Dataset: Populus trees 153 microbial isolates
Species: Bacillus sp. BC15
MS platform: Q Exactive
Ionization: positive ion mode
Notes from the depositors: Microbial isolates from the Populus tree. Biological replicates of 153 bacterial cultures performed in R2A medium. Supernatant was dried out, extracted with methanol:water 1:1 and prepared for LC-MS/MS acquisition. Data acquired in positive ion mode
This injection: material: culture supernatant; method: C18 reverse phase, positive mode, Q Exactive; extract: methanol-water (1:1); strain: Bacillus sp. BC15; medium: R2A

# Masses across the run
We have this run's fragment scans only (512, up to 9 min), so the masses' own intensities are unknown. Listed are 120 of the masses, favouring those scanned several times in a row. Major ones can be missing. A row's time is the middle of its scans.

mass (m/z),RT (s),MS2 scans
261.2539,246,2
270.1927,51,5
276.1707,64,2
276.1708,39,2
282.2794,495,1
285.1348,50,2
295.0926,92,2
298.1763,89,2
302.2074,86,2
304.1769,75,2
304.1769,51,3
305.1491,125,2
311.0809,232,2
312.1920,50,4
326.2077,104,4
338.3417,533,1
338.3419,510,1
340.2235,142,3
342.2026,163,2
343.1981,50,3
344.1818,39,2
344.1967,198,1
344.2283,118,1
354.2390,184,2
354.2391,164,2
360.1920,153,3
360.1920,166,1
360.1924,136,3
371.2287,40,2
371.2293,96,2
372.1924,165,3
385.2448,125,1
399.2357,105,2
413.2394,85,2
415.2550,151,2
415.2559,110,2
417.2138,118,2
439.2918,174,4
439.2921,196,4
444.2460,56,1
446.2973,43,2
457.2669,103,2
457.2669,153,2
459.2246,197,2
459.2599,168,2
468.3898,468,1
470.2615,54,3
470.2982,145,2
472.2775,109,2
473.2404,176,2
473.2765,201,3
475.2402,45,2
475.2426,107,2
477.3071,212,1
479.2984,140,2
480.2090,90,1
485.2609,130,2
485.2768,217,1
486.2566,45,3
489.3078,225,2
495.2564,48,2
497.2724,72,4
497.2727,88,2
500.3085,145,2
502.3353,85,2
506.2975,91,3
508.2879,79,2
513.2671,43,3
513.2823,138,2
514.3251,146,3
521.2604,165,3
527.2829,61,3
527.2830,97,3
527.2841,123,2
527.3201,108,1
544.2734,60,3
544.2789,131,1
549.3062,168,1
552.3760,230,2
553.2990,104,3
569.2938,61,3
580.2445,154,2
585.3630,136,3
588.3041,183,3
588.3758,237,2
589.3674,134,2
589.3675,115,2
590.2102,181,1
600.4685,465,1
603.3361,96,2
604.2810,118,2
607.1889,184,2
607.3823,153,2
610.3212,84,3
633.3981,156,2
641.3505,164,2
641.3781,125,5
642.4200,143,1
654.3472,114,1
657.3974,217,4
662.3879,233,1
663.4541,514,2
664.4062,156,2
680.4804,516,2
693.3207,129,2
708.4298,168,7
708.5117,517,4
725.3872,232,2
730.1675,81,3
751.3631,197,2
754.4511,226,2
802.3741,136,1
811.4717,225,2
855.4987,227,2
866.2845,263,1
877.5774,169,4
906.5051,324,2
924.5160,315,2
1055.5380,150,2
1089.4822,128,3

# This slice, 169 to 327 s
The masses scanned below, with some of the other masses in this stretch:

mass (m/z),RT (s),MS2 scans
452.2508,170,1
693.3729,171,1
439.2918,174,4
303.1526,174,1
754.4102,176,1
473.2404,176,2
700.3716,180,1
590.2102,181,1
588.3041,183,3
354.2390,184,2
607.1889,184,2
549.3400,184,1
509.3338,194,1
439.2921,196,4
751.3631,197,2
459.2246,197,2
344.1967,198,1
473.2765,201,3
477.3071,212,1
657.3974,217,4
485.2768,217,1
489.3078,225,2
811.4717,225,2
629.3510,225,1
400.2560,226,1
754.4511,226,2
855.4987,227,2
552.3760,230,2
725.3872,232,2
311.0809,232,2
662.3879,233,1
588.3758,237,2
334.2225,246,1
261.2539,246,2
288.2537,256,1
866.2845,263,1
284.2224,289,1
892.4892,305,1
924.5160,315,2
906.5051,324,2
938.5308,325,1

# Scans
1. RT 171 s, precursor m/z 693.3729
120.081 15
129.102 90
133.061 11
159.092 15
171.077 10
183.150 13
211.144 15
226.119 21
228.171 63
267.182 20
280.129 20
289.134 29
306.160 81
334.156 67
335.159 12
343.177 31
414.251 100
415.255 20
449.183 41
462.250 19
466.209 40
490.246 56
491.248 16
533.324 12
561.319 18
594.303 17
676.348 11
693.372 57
Tentative composition C35H49N8O7+. Estimated probability 0.82.
Annotated peaks:
693.372 = C35H49N8O7+ (precursor)
676.348 = C35H46N7O7+ loss of NH3
594.303 = C30H40N7O6+ loss of C5H9NO
561.319 = C31H41N6O4+
490.246 = C27H32N5O4+
466.209 = C24H28N5O5+
449.183 = C24H25N4O5+
343.177 = C18H23N4O3+
334.156 = C20H20N3O2+
306.160 = C19H20N3O+
289.134 = C19H17N2O+
280.129 = C13H18N3O4+
267.182 = C13H23N4O2+
228.171 = C11H22N3O2+
226.119 = C10H16N3O3+
211.144 = C11H19N2O2+
183.150 = C10H19N2O+
171.077 = C7H11N2O3+
159.092 = C10H11N2+
133.061 = C4H9N2O3+
120.081 = C8H10N+

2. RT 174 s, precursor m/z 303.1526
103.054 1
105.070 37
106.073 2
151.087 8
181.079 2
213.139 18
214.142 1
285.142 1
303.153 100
Formula C17H22N2OS ([M+H]+), rings plus double bonds: 8. No structure assigned.
Annotated peaks:
303.153 = C17H23N2OS+ (precursor)
213.139 = C14H17N2+ loss of C3H6OS
181.079 = C9H13N2S+
151.087 = C8H11N2O+
105.070 = C8H9+

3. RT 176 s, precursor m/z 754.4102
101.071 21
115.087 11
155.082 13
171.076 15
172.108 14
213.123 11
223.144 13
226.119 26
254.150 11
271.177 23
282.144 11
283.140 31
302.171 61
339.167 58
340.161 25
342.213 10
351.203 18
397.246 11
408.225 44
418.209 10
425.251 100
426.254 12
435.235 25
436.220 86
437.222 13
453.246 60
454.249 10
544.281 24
By mass alone: 172.108 C7H14N3O2+, 171.076 C7H11N2O3+, 155.082 C7H11N2O2+, 115.087 C5H11N2O+, 101.071 C4H9N2O+. Formula: undetermined. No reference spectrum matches.

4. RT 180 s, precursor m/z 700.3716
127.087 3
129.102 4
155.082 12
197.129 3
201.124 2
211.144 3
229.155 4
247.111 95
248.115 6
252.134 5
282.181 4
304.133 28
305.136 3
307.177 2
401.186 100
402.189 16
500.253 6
Likely formula C31H53N7O9S ([M+H]+, ion C31H54N7O9S+). Estimated probability 0.72.
Annotated peaks:
500.253 = C22H38N5O6S+
282.181 = C14H24N3O3+
252.134 = C12H18N3O3+
155.082 = C7H11N2O2+
Ranked candidates for C31H53N7O9S [M+H]+:
0.16 CSCCC(NC(=O)C1CCCN1C(=O)CNC(=O)C1CCCN1C(=O)C(NC(=O)C(NC(=O)C(N)C(C)C)C(C)O)C(C)C)C(=O)O (in silico)
0.84 something else

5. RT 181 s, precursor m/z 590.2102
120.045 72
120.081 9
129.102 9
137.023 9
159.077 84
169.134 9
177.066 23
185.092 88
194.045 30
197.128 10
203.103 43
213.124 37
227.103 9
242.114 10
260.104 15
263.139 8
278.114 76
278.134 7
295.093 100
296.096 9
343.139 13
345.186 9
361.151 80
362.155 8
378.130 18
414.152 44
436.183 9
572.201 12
Precursor loses H2O to 572.201. By mass alone: 169.134 C9H17N2O+, 159.077 C6H11N2O3+, 120.081 C8H10N+. Formula: undetermined. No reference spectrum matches.

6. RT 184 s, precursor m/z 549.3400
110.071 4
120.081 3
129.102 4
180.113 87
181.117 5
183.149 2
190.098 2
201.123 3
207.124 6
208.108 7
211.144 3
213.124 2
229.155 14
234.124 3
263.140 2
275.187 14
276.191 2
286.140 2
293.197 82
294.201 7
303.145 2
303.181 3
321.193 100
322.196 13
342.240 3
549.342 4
Likely formula C27H44N6O6 ([M+H]+, ion C27H45N6O6+). Estimated probability 0.82.
Annotated peaks:
549.342 = C27H45N6O6+ (precursor)
321.193 = C16H25N4O3+
293.197 = C15H25N4O2+
275.187 = C15H23N4O+
229.155 = C11H21N2O3+
208.108 = C10H14N3O2+
207.124 = C10H15N4O+
180.113 = C9H14N3O+
110.071 = C5H8N3+

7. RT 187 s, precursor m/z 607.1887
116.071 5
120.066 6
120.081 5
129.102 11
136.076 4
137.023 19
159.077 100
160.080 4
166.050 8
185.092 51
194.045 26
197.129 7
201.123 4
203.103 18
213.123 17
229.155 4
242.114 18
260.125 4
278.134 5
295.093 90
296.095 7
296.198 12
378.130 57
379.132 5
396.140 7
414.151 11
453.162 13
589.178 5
Likely formula C26H30N4O13 ([M+H]+, ion C26H31N4O13+). Estimated probability 0.96. Class: Peptidomimetics.
Annotated peaks:
589.178 = C26H29N4O12+ loss of H2O
414.151 = C17H24N3O9+
396.140 = C17H22N3O8+
378.130 = C17H20N3O7+
295.093 = C13H15N2O6+
278.134 = C10H20N3O6+
260.125 = C10H18N3O5+
242.114 = C10H16N3O4+
213.123 = C10H17N2O3+
203.103 = C8H15N2O4+
197.129 = C10H17N2O2+
194.045 = C9H8NO4+
185.092 = C8H13N2O3+
166.050 = C8H8NO3+
159.077 = C6H11N2O3+
137.023 = C7H5O3+
120.081 = C8H10N+
120.066 = C4H10NO3+
116.071 = C5H10NO2+
Ranked candidates for C26H30N4O13 [M+H]+:
0.44 Bacillibactin C, CC(O)C(NC(=O)CNC(=O)c1cccc(O)c1O)C(=O)OC(C)C(NC(=O)CNC(=O)c1cccc(O)c1O)C(=O)O
0.56 something else

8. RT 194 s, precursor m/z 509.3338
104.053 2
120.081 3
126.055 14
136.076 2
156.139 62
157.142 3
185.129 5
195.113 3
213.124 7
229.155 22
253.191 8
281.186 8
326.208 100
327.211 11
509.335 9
By mass alone: 156.139 C9H18NO+, 126.055 C6H8NO2+. Candidate ion formulas, none certain: C26H45N4O6+ 0.36. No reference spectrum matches.

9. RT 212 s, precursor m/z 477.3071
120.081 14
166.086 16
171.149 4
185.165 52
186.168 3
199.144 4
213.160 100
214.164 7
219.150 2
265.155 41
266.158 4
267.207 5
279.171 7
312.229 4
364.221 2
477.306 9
Likely formula C25H40N4O5 ([M+H]+, ion C25H41N4O5+). Estimated probability 0.97. Class: Polypeptides.
Annotated peaks:
477.306 = C25H41N4O5+ (precursor)
312.229 = C16H30N3O3+
279.171 = C15H23N2O3+
267.207 = C15H27N2O2+
265.155 = C14H21N2O3+
213.160 = C11H21N2O2+
185.165 = C10H21N2O+
166.086 = C9H12NO2+
120.081 = C8H10N+
Ranked candidates for C25H40N4O5 [M+H]+:
0.11 CC(C)CC(N)C(=O)NC(C(=O)NC(C(=O)NC(Cc1ccccc1)C(=O)O)C(C)C)C(C)C (in silico)
0.07 CCC(C)C(N)C(=O)NC(C(=O)NC(C(=O)NC(Cc1ccccc1)C(=O)O)C(C)C)C(C)C (in silico)
0.82 something else

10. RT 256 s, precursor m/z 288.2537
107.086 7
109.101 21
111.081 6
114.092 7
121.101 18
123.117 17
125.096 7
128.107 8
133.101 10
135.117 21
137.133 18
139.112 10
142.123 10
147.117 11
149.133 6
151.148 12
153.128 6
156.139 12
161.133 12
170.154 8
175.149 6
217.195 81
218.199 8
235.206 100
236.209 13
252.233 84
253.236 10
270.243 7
Composition C16H34NO3+; not identified further. Estimated probability 0.98.
Annotated peaks:
270.243 = C16H32NO2+ loss of H2O
252.233 = C16H30NO+ loss of 2 H2O
235.206 = C16H27O+ loss of 2 H2O + NH3
217.195 = C16H25+
175.149 = C13H19+
170.154 = C10H20NO+
156.139 = C9H18NO+
153.128 = C10H17O+
151.148 = C11H19+
149.133 = C11H17+
147.117 = C11H15+
139.112 = C9H15O+
137.133 = C10H17+
135.117 = C10H15+
133.101 = C10H13+
125.096 = C8H13O+
123.117 = C9H15+
121.101 = C9H13+
111.081 = C7H11O+
109.101 = C8H13+
107.086 = C8H11+

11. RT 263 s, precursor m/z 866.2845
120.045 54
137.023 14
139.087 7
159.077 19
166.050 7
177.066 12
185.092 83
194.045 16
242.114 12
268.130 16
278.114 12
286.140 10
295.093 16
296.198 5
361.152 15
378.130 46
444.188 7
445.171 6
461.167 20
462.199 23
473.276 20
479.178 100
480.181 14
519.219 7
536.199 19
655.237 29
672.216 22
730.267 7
By mass alone: 159.077 C6H11N2O3+, 139.087 C7H11N2O+. Formula: undetermined. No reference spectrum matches.

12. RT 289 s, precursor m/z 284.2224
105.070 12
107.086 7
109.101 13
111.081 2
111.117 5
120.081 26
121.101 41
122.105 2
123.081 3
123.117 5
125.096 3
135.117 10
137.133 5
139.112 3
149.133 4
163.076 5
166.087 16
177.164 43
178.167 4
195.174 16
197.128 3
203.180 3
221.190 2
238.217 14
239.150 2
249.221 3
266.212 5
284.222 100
Likely the lipid FA 13:1 amide of alanine (C16H29NO3, [M+H]+). Estimated probability 0.76.
Annotated peaks:
284.222 = C16H30NO3+ (precursor)
266.212 = C16H28NO2+ loss of H2O
238.217 = C15H28NO+ loss of CH2O2
221.190 = C15H25O+ loss of CH5NO2
203.180 = C15H23+
195.174 = C13H23O+ loss of C3H7NO2
177.164 = C13H21+
149.133 = C11H17+
139.112 = C9H15O+
137.133 = C10H17+
135.117 = C10H15+
125.096 = C8H13O+
123.117 = C9H15+
123.081 = C8H11O+
121.101 = C9H13+
120.081 = C8H10N+
111.117 = C8H15+
111.081 = C7H11O+
109.101 = C8H13+
107.086 = C8H11+
105.070 = C8H9+

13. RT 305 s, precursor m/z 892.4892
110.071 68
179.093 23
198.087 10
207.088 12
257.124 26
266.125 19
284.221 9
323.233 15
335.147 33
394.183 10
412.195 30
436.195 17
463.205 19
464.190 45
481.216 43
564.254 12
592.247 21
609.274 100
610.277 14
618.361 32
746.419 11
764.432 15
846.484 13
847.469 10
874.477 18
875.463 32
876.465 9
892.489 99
Tentatively Kurstakin 3, CC(C)CCCCCCCCC(=O)NC(C(=O)NCC(=O)NC(C)C(=O)NC1COC(=O)C(CCC(N)=O)NC(=O)C(CCC(N)=O)NC(=O)C(Cc2ncc[nH]2)NC1=O)C(C)O or a related isomer (C40H65N11O12, [M+H]+). Estimated probability 0.50. Class: Peptidomimetics.
Annotated peaks:
892.489 = C40H66N11O12+ (precursor)
875.463 = C40H63N10O12+ loss of NH3
874.477 = C40H64N11O11+ loss of H2O
847.469 = C39H63N10O11+ loss of CH3NO
846.484 = C39H64N11O10+ loss of CH2O2
609.274 = C24H37N10O9+
592.247 = C24H34N9O9+
464.190 = C19H26N7O7+
436.195 = C18H26N7O6+
323.233 = C18H31N2O3+
284.221 = C16H30NO3+
266.125 = C11H16N5O3+
257.124 = C10H17N4O4+
207.088 = C9H11N4O2+
198.087 = C8H12N3O3+
179.093 = C8H11N4O+
110.071 = C5H8N3+

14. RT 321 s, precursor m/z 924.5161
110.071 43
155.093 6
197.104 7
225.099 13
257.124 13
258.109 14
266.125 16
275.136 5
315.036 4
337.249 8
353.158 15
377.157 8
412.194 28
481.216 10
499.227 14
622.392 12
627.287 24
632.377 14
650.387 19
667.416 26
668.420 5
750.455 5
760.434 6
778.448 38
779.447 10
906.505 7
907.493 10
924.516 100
Tentative composition C41H70N11O13+. This ion alone may not settle the call. Estimated probability 0.85.
Annotated peaks:
924.516 = C41H70N11O13+ (precursor)
907.493 = C41H67N10O13+ loss of NH3
906.505 = C41H68N11O12+ loss of H2O
337.249 = C19H33N2O3+
266.125 = C11H16N5O3+
258.109 = C10H16N3O5+
225.099 = C9H13N4O3+
197.104 = C8H13N4O2+
155.093 = C6H11N4O+
110.071 = C5H8N3+

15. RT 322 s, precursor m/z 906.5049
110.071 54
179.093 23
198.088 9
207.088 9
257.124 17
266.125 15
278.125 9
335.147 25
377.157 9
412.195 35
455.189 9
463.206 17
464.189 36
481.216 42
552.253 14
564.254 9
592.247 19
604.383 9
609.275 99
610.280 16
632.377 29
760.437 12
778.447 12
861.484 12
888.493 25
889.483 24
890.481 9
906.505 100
Tentatively CC(C)CCCCCCCCCC(=O)NC(C(=O)NCC(=O)NC(C)C(=O)NC1COC(=O)C(CCC(N)=O)NC(=O)C(CCC(N)=O)NC(=O)C(Cc2cnc[nH]2)NC1=O)C(C)O or a related isomer (C41H67N11O12, [M+H]+). Estimated probability 0.51. Class: Peptidomimetics.
Annotated peaks:
906.505 = C41H68N11O12+ (precursor)
888.493 = C41H66N11O11+ loss of H2O
861.484 = C40H65N10O11+ loss of CH3NO
592.247 = C24H34N9O9+
412.195 = C16H26N7O6+
278.125 = C12H16N5O3+
266.125 = C11H16N5O3+
257.124 = C10H17N4O4+
207.088 = C9H11N4O2+
198.088 = C8H12N3O3+
179.093 = C8H11N4O+
110.071 = C5H8N3+

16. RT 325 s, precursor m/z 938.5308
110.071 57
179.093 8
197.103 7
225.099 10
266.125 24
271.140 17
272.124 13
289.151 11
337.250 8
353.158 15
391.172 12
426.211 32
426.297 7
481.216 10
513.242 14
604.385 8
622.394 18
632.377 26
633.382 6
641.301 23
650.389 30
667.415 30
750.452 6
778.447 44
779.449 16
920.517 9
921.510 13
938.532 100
Likely formula C42H71N11O13 ([M+H]+, ion C42H72N11O13+). Estimated probability 0.82. Class: Polypeptides.
Annotated peaks:
938.532 = C42H72N11O13+ (precursor)
920.517 = C42H70N11O12+ loss of H2O
426.211 = C17H28N7O6+
337.250 = C19H33N2O3+
289.151 = C11H21N4O5+
272.124 = C11H18N3O5+
271.140 = C11H19N4O4+
266.125 = C11H16N5O3+
225.099 = C9H13N4O3+
197.103 = C8H13N4O2+
179.093 = C8H11N4O+
110.071 = C5H8N3+
Ranked candidates for C42H71N11O13 [M+H]+:
0.10 CCCCCCCCCCCCCC(=O)NC(CO)C(=O)NCC(=O)NC(C)C(=O)NC(CO)C(=O)NC(Cc1cnc[nH]1)C(=O)NC(CCC(N)=O)C(=O)NC(CCC(N)=O)C(=O)OC (in silico)
0.90 something else

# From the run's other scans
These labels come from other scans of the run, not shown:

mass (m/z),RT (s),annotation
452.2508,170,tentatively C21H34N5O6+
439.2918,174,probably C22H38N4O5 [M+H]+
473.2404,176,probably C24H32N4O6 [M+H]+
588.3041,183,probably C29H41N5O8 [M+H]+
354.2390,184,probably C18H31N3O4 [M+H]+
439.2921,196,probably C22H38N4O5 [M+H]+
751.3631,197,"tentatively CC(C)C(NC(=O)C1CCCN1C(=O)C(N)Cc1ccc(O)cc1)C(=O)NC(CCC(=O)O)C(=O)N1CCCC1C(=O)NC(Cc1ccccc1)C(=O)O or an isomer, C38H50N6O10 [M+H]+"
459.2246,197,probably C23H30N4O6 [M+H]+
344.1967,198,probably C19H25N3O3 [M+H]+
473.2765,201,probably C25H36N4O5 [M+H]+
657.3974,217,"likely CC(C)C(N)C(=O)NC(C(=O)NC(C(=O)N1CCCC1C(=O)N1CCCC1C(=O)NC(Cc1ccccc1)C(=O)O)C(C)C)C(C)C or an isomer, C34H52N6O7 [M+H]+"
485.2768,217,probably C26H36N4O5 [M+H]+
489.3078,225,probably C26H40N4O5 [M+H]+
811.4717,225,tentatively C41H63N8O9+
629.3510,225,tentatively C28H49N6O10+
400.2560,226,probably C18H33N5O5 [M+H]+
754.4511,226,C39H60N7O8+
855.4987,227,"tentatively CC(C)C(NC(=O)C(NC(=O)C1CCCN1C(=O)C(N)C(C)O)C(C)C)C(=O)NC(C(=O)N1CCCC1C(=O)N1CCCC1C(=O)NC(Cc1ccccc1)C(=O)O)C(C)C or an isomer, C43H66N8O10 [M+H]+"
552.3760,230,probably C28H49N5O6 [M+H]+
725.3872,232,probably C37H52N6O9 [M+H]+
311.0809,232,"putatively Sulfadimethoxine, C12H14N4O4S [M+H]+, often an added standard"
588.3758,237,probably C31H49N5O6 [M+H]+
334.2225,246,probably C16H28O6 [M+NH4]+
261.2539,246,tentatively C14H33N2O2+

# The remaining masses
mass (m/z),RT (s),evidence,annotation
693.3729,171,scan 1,tentatively C35H49N8O7+
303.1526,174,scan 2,probably C17H22N2OS [M+H]+
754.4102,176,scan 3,unknown
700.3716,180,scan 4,probably C31H53N7O9S [M+H]+
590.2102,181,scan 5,unknown
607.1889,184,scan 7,probably C26H30N4O13 [M+H]+
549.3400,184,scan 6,probably C27H44N6O6 [M+H]+
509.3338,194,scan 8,unknown
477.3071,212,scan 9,probably C25H40N4O5 [M+H]+
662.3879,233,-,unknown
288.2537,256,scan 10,C16H34NO3+
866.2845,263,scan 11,unknown
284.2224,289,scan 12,"likely FA 13:1 amide of alanine, C16H29NO3 [M+H]+"
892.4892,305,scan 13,"tentatively Kurstakin 3 or an isomer, C40H65N11O12 [M+H]+"
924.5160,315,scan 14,tentatively C41H70N11O13+
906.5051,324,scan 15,"tentatively CC(C)CCCCCCCCCC(=O)NC(C(=O)NCC(=O)NC(C)C(=O)NC1COC(=O)C(CCC(N)=O)NC(=O)C(CCC(N)=O)NC(=O)C(Cc2cnc[nH]2)NC1=O)C(C)O or an isomer, C41H67N11O12 [M+H]+"
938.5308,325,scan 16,probably C42H71N11O13 [M+H]+